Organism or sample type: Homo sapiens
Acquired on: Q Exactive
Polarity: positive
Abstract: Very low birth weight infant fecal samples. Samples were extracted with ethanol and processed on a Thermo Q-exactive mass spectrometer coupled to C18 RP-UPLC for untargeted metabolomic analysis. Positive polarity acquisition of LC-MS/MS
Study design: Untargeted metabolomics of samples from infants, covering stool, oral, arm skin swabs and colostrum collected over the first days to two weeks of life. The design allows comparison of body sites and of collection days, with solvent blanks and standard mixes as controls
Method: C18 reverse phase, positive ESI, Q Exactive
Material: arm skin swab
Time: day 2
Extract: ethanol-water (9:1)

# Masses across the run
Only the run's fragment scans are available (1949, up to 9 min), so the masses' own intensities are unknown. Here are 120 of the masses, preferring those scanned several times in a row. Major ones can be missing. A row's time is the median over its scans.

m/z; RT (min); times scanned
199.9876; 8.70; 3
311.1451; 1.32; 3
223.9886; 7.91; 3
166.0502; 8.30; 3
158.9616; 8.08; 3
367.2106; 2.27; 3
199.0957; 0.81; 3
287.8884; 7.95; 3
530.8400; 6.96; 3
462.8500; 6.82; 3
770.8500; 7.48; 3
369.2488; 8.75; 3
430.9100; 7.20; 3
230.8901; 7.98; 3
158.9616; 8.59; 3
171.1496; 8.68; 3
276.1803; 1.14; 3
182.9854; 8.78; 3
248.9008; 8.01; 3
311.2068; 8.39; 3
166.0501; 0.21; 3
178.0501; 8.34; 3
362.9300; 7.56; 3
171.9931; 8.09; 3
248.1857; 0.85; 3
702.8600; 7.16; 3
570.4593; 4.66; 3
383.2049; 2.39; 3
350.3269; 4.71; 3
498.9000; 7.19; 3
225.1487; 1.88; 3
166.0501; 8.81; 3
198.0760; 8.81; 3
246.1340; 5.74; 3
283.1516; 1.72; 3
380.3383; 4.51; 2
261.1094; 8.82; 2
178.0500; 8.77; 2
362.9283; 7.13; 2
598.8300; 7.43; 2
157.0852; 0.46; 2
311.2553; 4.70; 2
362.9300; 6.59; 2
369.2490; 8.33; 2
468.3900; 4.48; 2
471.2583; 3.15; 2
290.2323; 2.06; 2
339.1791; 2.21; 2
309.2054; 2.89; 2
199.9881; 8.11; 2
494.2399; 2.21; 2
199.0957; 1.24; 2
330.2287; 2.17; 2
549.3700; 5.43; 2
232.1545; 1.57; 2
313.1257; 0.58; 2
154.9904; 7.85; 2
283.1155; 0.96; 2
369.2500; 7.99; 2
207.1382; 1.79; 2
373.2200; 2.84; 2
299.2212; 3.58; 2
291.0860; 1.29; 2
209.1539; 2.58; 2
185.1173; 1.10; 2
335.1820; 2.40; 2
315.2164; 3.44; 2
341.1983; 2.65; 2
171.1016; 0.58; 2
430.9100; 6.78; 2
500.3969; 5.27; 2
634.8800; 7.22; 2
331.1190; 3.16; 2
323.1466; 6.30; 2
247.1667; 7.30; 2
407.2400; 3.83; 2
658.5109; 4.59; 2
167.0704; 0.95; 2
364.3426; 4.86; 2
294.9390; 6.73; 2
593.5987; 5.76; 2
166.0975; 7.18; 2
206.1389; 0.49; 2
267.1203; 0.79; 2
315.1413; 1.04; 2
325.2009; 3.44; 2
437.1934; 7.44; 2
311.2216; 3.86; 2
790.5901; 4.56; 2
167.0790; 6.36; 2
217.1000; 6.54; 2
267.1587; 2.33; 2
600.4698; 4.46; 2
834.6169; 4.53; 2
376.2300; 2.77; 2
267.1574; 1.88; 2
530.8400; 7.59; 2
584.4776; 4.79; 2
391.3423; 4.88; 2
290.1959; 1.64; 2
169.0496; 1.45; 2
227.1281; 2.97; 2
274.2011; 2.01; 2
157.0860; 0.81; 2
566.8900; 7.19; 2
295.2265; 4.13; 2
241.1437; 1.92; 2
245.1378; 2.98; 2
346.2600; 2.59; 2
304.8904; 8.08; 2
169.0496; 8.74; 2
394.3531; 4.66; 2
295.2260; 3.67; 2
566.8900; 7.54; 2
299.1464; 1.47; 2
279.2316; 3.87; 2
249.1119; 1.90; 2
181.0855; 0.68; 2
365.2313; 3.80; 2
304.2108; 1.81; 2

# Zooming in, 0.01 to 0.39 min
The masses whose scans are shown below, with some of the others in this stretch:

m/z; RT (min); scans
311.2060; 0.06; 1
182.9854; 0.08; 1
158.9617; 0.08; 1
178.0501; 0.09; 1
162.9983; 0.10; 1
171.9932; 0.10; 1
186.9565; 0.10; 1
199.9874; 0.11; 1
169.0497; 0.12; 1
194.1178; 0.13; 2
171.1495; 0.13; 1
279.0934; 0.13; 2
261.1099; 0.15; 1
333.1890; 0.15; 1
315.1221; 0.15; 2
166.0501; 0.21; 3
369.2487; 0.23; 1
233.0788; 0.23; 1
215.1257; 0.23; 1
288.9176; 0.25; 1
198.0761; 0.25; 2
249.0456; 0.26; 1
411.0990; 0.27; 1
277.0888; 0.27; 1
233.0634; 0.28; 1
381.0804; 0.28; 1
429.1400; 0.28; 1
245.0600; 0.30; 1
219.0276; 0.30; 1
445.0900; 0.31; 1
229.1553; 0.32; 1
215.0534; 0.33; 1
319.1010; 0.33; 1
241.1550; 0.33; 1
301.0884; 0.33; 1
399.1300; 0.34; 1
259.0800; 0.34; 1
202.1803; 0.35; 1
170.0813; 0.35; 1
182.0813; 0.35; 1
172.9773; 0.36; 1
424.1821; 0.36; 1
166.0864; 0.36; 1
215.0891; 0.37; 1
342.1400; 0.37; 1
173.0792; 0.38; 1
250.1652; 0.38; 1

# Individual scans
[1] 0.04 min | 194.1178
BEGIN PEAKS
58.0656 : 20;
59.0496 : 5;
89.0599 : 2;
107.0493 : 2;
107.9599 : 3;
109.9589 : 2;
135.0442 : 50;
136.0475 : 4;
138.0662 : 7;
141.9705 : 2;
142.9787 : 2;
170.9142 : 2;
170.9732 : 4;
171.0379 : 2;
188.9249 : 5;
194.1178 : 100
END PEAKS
C11H16NO2+; most likely C11H15NO2 as [M+H]+. No structure assigned. This scan alone may not settle the call. Estimated probability 0.90.
Peak assignments:
- m/z 194.1178 C11H16NO2+ (precursor)
- m/z 135.0442 C8H7O2+ (loss of C3H9N)
- m/z 107.0493 C7H7O+ (loss of C4H9NO)
- m/z 59.0496 C3H7O+
- m/z 58.0656 C3H8N+
Chance of each structure for C11H15NO2 [M+H]+:
- 0.07 Butyl 4-aminobenzoate, CCCCOC(=O)c1ccc(N)cc1
- 0.03 CC(N)CCc1ccc2cc1OCO2
- 0.90 other

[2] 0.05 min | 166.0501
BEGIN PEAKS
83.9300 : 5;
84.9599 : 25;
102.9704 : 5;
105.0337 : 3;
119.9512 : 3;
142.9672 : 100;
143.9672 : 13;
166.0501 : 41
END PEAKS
Ion formula probably C8H8NO3+. This scan alone may not settle the call. Some main peaks are unassigned, so the spectrum may be mixed.

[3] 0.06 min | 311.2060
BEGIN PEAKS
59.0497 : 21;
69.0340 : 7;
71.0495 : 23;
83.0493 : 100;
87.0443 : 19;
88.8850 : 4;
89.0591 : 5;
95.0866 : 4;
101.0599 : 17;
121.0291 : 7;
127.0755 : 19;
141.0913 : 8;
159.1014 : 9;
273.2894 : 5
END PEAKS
Ion formula probably C14H31O7+. Estimated probability 0.64.
Peak assignments:
- m/z 159.1014 C8H15O3+
- m/z 141.0913 C8H13O2+
- m/z 127.0755 C7H11O2+
- m/z 121.0291 C7H5O2+
- m/z 101.0599 C5H9O2+
- m/z 95.0866 C7H11+
- m/z 89.0591 C4H9O2+
- m/z 87.0443 C4H7O2+
- m/z 83.0493 C5H7O+
- m/z 71.0495 C4H7O+
- m/z 69.0340 C4H5O+
- m/z 59.0497 C3H7O+
Chance of each structure for C14H30O7 [M+H]+:
- 0.15 CC(O)COCC(CO)(COCC(C)O)COCC(C)O
- 0.85 other

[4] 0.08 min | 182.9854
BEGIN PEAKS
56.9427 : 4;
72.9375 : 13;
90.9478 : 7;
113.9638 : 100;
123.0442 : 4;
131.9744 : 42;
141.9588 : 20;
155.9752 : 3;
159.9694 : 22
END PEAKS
Likely inorganic or metal-containing ion. Estimated probability 0.80.

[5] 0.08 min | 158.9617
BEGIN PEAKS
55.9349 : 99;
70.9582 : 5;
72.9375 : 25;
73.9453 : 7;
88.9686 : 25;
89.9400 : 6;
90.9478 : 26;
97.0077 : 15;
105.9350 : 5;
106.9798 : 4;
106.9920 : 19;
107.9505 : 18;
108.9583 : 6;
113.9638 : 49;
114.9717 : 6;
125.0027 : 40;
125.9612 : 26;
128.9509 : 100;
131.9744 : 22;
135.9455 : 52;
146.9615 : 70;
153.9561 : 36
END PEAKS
Likely salt cluster ion. Estimated probability 0.80.

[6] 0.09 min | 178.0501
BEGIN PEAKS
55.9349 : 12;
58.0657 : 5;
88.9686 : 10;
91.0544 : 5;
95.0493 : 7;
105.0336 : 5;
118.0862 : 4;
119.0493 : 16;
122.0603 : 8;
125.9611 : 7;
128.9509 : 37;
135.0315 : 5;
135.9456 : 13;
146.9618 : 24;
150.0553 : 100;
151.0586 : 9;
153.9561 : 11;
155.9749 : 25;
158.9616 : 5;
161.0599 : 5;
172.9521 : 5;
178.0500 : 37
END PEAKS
Ion formula probably C9H8NO3+.

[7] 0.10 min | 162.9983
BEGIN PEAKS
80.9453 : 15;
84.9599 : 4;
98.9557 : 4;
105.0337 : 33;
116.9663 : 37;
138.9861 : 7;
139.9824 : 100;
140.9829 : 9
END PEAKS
Likely inorganic or metal-containing ion. Estimated probability 0.80.

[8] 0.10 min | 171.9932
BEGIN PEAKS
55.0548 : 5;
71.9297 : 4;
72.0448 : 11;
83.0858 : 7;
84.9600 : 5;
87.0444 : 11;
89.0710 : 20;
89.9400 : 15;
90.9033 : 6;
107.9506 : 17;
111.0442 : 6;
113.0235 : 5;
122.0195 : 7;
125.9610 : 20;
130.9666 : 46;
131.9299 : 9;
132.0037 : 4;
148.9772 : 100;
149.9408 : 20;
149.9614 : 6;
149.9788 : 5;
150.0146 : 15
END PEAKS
Likely inorganic or metal-containing ion. Estimated probability 0.80.

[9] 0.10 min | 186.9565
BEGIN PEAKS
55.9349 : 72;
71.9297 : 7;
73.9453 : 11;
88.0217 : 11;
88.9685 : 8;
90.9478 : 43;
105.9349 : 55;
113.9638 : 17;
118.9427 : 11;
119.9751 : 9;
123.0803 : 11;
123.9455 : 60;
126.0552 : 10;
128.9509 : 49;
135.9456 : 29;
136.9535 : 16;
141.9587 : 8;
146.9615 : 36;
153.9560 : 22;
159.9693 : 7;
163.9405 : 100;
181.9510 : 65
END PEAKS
Likely inorganic or metal-containing ion. Estimated probability 0.80.

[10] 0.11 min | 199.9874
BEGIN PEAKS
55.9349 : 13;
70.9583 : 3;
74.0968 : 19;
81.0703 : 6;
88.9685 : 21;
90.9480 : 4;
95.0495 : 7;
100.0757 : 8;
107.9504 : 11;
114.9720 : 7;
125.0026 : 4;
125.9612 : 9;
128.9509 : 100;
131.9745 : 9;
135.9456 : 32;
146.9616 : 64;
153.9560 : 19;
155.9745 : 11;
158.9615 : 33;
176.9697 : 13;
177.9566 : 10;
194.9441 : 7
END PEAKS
Likely inorganic or metal-containing ion. Estimated probability 0.80.

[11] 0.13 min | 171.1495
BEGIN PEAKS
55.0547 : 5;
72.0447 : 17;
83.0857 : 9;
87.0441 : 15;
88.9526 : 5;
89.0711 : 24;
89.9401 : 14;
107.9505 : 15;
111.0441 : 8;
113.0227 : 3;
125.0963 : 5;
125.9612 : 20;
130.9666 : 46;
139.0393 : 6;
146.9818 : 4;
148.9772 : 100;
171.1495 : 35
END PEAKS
Ion formula probably C9H19N2O+. Some main peaks are unassigned, so the spectrum may be mixed.

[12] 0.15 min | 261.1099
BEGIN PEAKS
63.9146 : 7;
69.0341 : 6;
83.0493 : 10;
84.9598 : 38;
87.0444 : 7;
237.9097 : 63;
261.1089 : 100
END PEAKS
Composition C13H18NaO4+; not identified further. This ion alone may not settle the call.

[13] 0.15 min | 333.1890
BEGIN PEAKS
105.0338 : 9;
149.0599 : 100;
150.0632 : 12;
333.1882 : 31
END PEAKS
Ion formula probably C14H30NaO7+. This ion alone may not settle the call. Estimated probability 0.55.
Peak assignments:
- m/z 333.1882 C14H30NaO7+ (precursor)
- m/z 149.0599 C9H9O2+
- m/z 105.0338 C7H5O+

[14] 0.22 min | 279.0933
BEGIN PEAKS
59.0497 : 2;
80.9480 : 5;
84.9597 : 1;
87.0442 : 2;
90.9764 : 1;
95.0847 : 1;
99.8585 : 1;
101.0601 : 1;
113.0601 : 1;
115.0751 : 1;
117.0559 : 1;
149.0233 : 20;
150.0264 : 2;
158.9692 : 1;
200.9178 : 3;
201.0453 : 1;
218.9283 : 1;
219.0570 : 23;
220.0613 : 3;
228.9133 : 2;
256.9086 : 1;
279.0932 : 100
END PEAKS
Composition C18H16OP+; not identified further. This scan alone may not settle the call.

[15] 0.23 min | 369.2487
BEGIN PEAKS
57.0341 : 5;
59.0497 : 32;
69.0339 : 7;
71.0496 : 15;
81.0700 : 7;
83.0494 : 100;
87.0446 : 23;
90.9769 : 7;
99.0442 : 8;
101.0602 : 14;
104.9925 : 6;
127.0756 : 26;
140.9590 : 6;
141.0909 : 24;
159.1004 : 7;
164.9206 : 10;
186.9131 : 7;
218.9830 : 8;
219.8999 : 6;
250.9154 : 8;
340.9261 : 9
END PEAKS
Ion formula probably C17H37O8+. Estimated probability 0.58.
Peak assignments:
- m/z 141.0909 C8H13O2+
- m/z 127.0756 C7H11O2+
- m/z 101.0602 C5H9O2+
- m/z 99.0442 C5H7O2+
- m/z 87.0446 C4H7O2+
- m/z 83.0494 C5H7O+
- m/z 81.0700 C6H9+
- m/z 71.0496 C4H7O+
- m/z 69.0339 C4H5O+
- m/z 59.0497 C3H7O+
- m/z 57.0341 C3H5O+
Chance of each structure for C17H36O8 [M+H]+:
- 0.13 OCCCOCC(COCCCO)(COCCCO)COCCCO
- 0.13 pentaerythritol propoxylate (5/4 PO/OH), CC(O)COCC(COCC(C)O)(COCC(C)O)COCC(C)O
- 0.74 other

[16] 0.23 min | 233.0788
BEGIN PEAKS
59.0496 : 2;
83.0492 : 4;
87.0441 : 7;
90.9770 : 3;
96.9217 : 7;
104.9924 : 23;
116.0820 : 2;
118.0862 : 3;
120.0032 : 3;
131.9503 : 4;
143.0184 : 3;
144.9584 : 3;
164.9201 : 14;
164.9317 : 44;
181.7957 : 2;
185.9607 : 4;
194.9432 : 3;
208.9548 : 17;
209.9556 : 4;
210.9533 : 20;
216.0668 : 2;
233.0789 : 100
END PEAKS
Ion formula probably C11H14NaO4+. This scan alone may not settle the call.

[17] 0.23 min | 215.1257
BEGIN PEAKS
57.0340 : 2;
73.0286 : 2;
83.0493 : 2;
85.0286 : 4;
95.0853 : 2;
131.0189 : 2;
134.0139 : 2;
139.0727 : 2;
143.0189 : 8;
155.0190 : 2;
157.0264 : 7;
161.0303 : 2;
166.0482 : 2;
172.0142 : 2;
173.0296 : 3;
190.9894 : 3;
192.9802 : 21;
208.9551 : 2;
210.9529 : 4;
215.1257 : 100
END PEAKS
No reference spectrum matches. Formula: undetermined. By mass alone: 95.0853 C7H11+.

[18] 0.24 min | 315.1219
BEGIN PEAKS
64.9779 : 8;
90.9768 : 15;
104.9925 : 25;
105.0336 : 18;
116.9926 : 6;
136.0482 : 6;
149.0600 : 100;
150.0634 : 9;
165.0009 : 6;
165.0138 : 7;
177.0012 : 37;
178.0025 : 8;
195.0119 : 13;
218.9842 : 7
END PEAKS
[M+H]+ of C18H18O5; probably Diethylene glycol dibenzoate, O=C(OCCOCCOC(=O)c1ccccc1)c1ccccc1 or a near isomer. Estimated probability 0.75.
Peak assignments:
- m/z 149.0600 C9H9O2+
- m/z 105.0336 C7H5O+
Chance of each structure for C18H18O5 [M+H]+:
- 0.49 Diethylene glycol dibenzoate, O=C(OCCOCCOC(=O)c1ccccc1)c1ccccc1
- 0.51 other

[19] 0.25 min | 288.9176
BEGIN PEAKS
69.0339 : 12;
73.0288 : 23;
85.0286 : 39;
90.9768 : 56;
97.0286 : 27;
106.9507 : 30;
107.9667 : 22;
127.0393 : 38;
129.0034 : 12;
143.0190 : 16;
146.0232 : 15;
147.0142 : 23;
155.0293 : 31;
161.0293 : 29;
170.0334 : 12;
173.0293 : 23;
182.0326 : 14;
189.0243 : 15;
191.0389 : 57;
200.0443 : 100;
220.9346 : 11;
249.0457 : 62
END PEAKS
Likely inorganic or metal-containing ion. This scan alone may not settle the call. Estimated probability 0.56.

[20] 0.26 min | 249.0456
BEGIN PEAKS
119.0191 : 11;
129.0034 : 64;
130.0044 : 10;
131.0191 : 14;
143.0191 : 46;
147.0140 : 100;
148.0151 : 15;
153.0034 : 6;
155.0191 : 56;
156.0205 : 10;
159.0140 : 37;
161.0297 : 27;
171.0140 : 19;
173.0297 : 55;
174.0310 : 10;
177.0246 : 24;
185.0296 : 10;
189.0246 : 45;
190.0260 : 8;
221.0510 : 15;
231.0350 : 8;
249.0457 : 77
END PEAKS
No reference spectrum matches. Tentative formulas, best first: C6H9N4O7+ 0.13. Mass differences fit CO to 221.0510, C2H4O2 to 189.0246, CH2O2 + H2O to 185.0296.

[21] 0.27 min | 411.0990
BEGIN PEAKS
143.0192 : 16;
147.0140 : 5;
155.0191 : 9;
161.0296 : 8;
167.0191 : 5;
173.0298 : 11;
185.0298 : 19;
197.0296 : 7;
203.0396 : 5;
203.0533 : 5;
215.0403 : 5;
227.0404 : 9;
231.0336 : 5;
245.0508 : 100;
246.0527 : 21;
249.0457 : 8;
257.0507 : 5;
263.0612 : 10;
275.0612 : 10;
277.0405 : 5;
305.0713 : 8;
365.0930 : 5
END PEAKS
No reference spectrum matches. Tentative formulas, best first: C12H19N4O12+ 0.14; C19H20N2NaO5S+ 0.09.

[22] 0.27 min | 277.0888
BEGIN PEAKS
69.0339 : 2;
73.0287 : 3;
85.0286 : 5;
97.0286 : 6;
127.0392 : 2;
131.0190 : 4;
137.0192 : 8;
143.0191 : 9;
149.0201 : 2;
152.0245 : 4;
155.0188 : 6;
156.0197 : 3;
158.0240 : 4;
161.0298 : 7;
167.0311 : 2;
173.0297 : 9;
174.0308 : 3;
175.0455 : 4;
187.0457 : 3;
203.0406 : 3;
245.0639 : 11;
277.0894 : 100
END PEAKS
C9H18NaO8+; most likely C9H18O8 as [M+Na]+. No structure assigned. This scan alone may not settle the call. Estimated probability 0.88.
Peak assignments:
- m/z 277.0894 C9H18NaO8+ (precursor)
- m/z 245.0639 C8H14NaO7+ (loss of CH4O)
- m/z 187.0457 C4H11O8+ (loss of C5H7Na)
- m/z 127.0392 C6H7O3+
- m/z 97.0286 C5H5O2+
- m/z 85.0286 C4H5O2+
- m/z 73.0287 C3H5O2+
- m/z 69.0339 C4H5O+

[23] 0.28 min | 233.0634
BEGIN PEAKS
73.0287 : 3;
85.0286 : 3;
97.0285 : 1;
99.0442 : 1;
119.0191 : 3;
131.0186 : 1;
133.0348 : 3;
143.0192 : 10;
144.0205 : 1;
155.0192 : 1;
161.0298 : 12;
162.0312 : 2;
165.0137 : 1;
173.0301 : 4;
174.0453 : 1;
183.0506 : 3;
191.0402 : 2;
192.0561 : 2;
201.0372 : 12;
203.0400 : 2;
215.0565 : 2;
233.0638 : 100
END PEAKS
C7H14NaO7+; most likely C7H14O7 as [M+Na]+. No structure assigned.

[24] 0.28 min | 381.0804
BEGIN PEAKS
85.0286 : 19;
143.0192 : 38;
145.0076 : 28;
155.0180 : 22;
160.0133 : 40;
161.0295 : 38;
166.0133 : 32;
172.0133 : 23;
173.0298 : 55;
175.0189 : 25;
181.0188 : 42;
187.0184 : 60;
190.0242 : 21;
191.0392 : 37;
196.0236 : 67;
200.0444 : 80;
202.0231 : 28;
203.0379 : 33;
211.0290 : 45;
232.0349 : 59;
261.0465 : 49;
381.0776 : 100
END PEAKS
Ion formula probably C15H18NaO10+. This scan alone may not settle the call. Estimated probability 0.77.
Peak assignments:
- m/z 381.0776 C15H18NaO10+ (precursor)
- m/z 232.0349 C10H9NaO5+•
- m/z 202.0231 C9H7NaO4+•
- m/z 200.0444 C10H9NaO3+•
- m/z 190.0242 C8H7NaO4+•
- m/z 172.0133 C8H5NaO3+•
- m/z 160.0133 C7H5NaO3+•
- m/z 85.0286 C4H5O2+

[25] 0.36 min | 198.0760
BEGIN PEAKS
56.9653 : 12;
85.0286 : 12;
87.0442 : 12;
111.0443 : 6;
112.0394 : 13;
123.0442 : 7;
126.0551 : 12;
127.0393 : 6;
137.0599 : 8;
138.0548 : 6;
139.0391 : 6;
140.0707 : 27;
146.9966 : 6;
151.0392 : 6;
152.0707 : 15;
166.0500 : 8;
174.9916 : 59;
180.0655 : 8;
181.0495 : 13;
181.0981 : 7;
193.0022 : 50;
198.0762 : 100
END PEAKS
Composition C9H12NO4+; not identified further. Estimated probability 0.95.
Peak assignments:
- m/z 198.0762 C9H12NO4+ (precursor)
- m/z 181.0495 C9H9O4+ (loss of NH3)
- m/z 180.0655 C9H10NO3+ (loss of H2O)
- m/z 166.0500 C8H8NO3+ (loss of CH4O)
- m/z 152.0707 C8H10NO2+ (loss of CH2O2)
- m/z 151.0392 C8H7O3+ (loss of CH5NO)
- m/z 140.0707 C7H10NO2+ (loss of C2H2O2)
- m/z 139.0391 C7H7O3+ (loss of C2H5NO)
- m/z 138.0548 C7H8NO2+ (loss of C2H4O2)
- m/z 137.0599 C8H9O2+ (loss of CH3NO2)
- m/z 127.0393 C6H7O3+ (loss of C3H5NO)
- m/z 126.0551 C6H8NO2+ (loss of C3H4O2)
- m/z 123.0442 C7H7O2+ (loss of C2H5NO2)
- m/z 112.0394 C5H6NO2+ (loss of C4H6O2)
- m/z 111.0443 C6H7O2+ (loss of C3H5NO2)
- m/z 87.0442 C4H7O2+
- m/z 85.0286 C4H5O2+
Chance of each structure for C9H11NO4 [M+H]+:
- 0.07 dopa, NC(Cc1ccc(O)c(O)c1)C(=O)O
- 0.04 2-amino-3-(2,4-dihydroxyphenyl)propanoic acid, NC(Cc1ccc(O)cc1O)C(=O)O
- 0.03 O=C(O)CN=CC1=C(O)CCCC1=O
- 0.86 other

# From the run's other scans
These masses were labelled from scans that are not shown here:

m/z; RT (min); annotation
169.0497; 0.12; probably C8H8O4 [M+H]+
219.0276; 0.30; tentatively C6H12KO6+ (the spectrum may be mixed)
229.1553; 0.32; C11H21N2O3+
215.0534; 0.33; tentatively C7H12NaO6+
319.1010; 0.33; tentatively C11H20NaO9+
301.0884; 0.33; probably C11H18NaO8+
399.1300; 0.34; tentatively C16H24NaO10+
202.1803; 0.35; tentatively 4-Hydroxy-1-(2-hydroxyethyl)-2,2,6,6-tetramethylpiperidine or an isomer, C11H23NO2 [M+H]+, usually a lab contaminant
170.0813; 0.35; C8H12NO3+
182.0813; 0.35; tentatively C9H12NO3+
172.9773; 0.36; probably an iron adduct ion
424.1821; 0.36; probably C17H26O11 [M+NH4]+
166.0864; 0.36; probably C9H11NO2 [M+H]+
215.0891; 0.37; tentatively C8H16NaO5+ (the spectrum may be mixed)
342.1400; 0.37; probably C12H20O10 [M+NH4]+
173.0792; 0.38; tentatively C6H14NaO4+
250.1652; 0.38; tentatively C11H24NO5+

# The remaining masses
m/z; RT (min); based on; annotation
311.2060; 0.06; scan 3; tentatively C14H31O7+
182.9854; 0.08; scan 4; probably an inorganic or metal-containing ion
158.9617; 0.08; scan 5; probably a salt cluster ion
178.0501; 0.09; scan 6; tentatively C9H8NO3+
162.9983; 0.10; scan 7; probably an inorganic or metal-containing ion
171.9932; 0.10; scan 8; probably an inorganic or metal-containing ion
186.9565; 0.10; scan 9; probably an inorganic or metal-containing ion
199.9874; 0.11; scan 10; probably an inorganic or metal-containing ion
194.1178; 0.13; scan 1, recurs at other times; probably C11H15NO2 [M+H]+ (perhaps background, or a peak's tail)
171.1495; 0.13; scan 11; tentatively C9H19N2O+ (the spectrum may be mixed)
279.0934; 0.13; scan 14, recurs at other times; probably C18H16OP+ (perhaps background, or a peak's tail)
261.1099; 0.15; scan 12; probably C13H18NaO4+
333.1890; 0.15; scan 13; tentatively C14H30NaO7+
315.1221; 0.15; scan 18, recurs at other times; likely Diethylene glycol dibenzoate or an isomer, C18H18O5 [M+H]+, usually a lab contaminant (perhaps background, or a peak's tail)
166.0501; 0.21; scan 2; tentatively C8H8NO3+ (the spectrum may be mixed)
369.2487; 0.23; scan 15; tentatively C17H37O8+
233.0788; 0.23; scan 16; tentatively C11H14NaO4+
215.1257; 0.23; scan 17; unknown
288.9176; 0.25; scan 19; probably an inorganic or metal-containing ion
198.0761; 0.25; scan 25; C9H12NO4+
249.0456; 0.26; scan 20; unknown
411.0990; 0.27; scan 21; unknown
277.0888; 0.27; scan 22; probably C9H18O8 [M+Na]+
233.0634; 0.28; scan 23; probably C7H14O7 [M+Na]+
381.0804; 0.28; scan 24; tentatively C15H18NaO10+
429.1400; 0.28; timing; probably [M+Na]+ of the molecule that gives 424.1821 (C17H26O11)
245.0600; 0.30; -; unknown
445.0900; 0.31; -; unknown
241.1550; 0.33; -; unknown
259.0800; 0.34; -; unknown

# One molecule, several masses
- At 0.36 min, 2 masses probably come from one molecule, C17H26O11: 424.1821 [M+NH4]+ and 429.1400 [M+Na]+.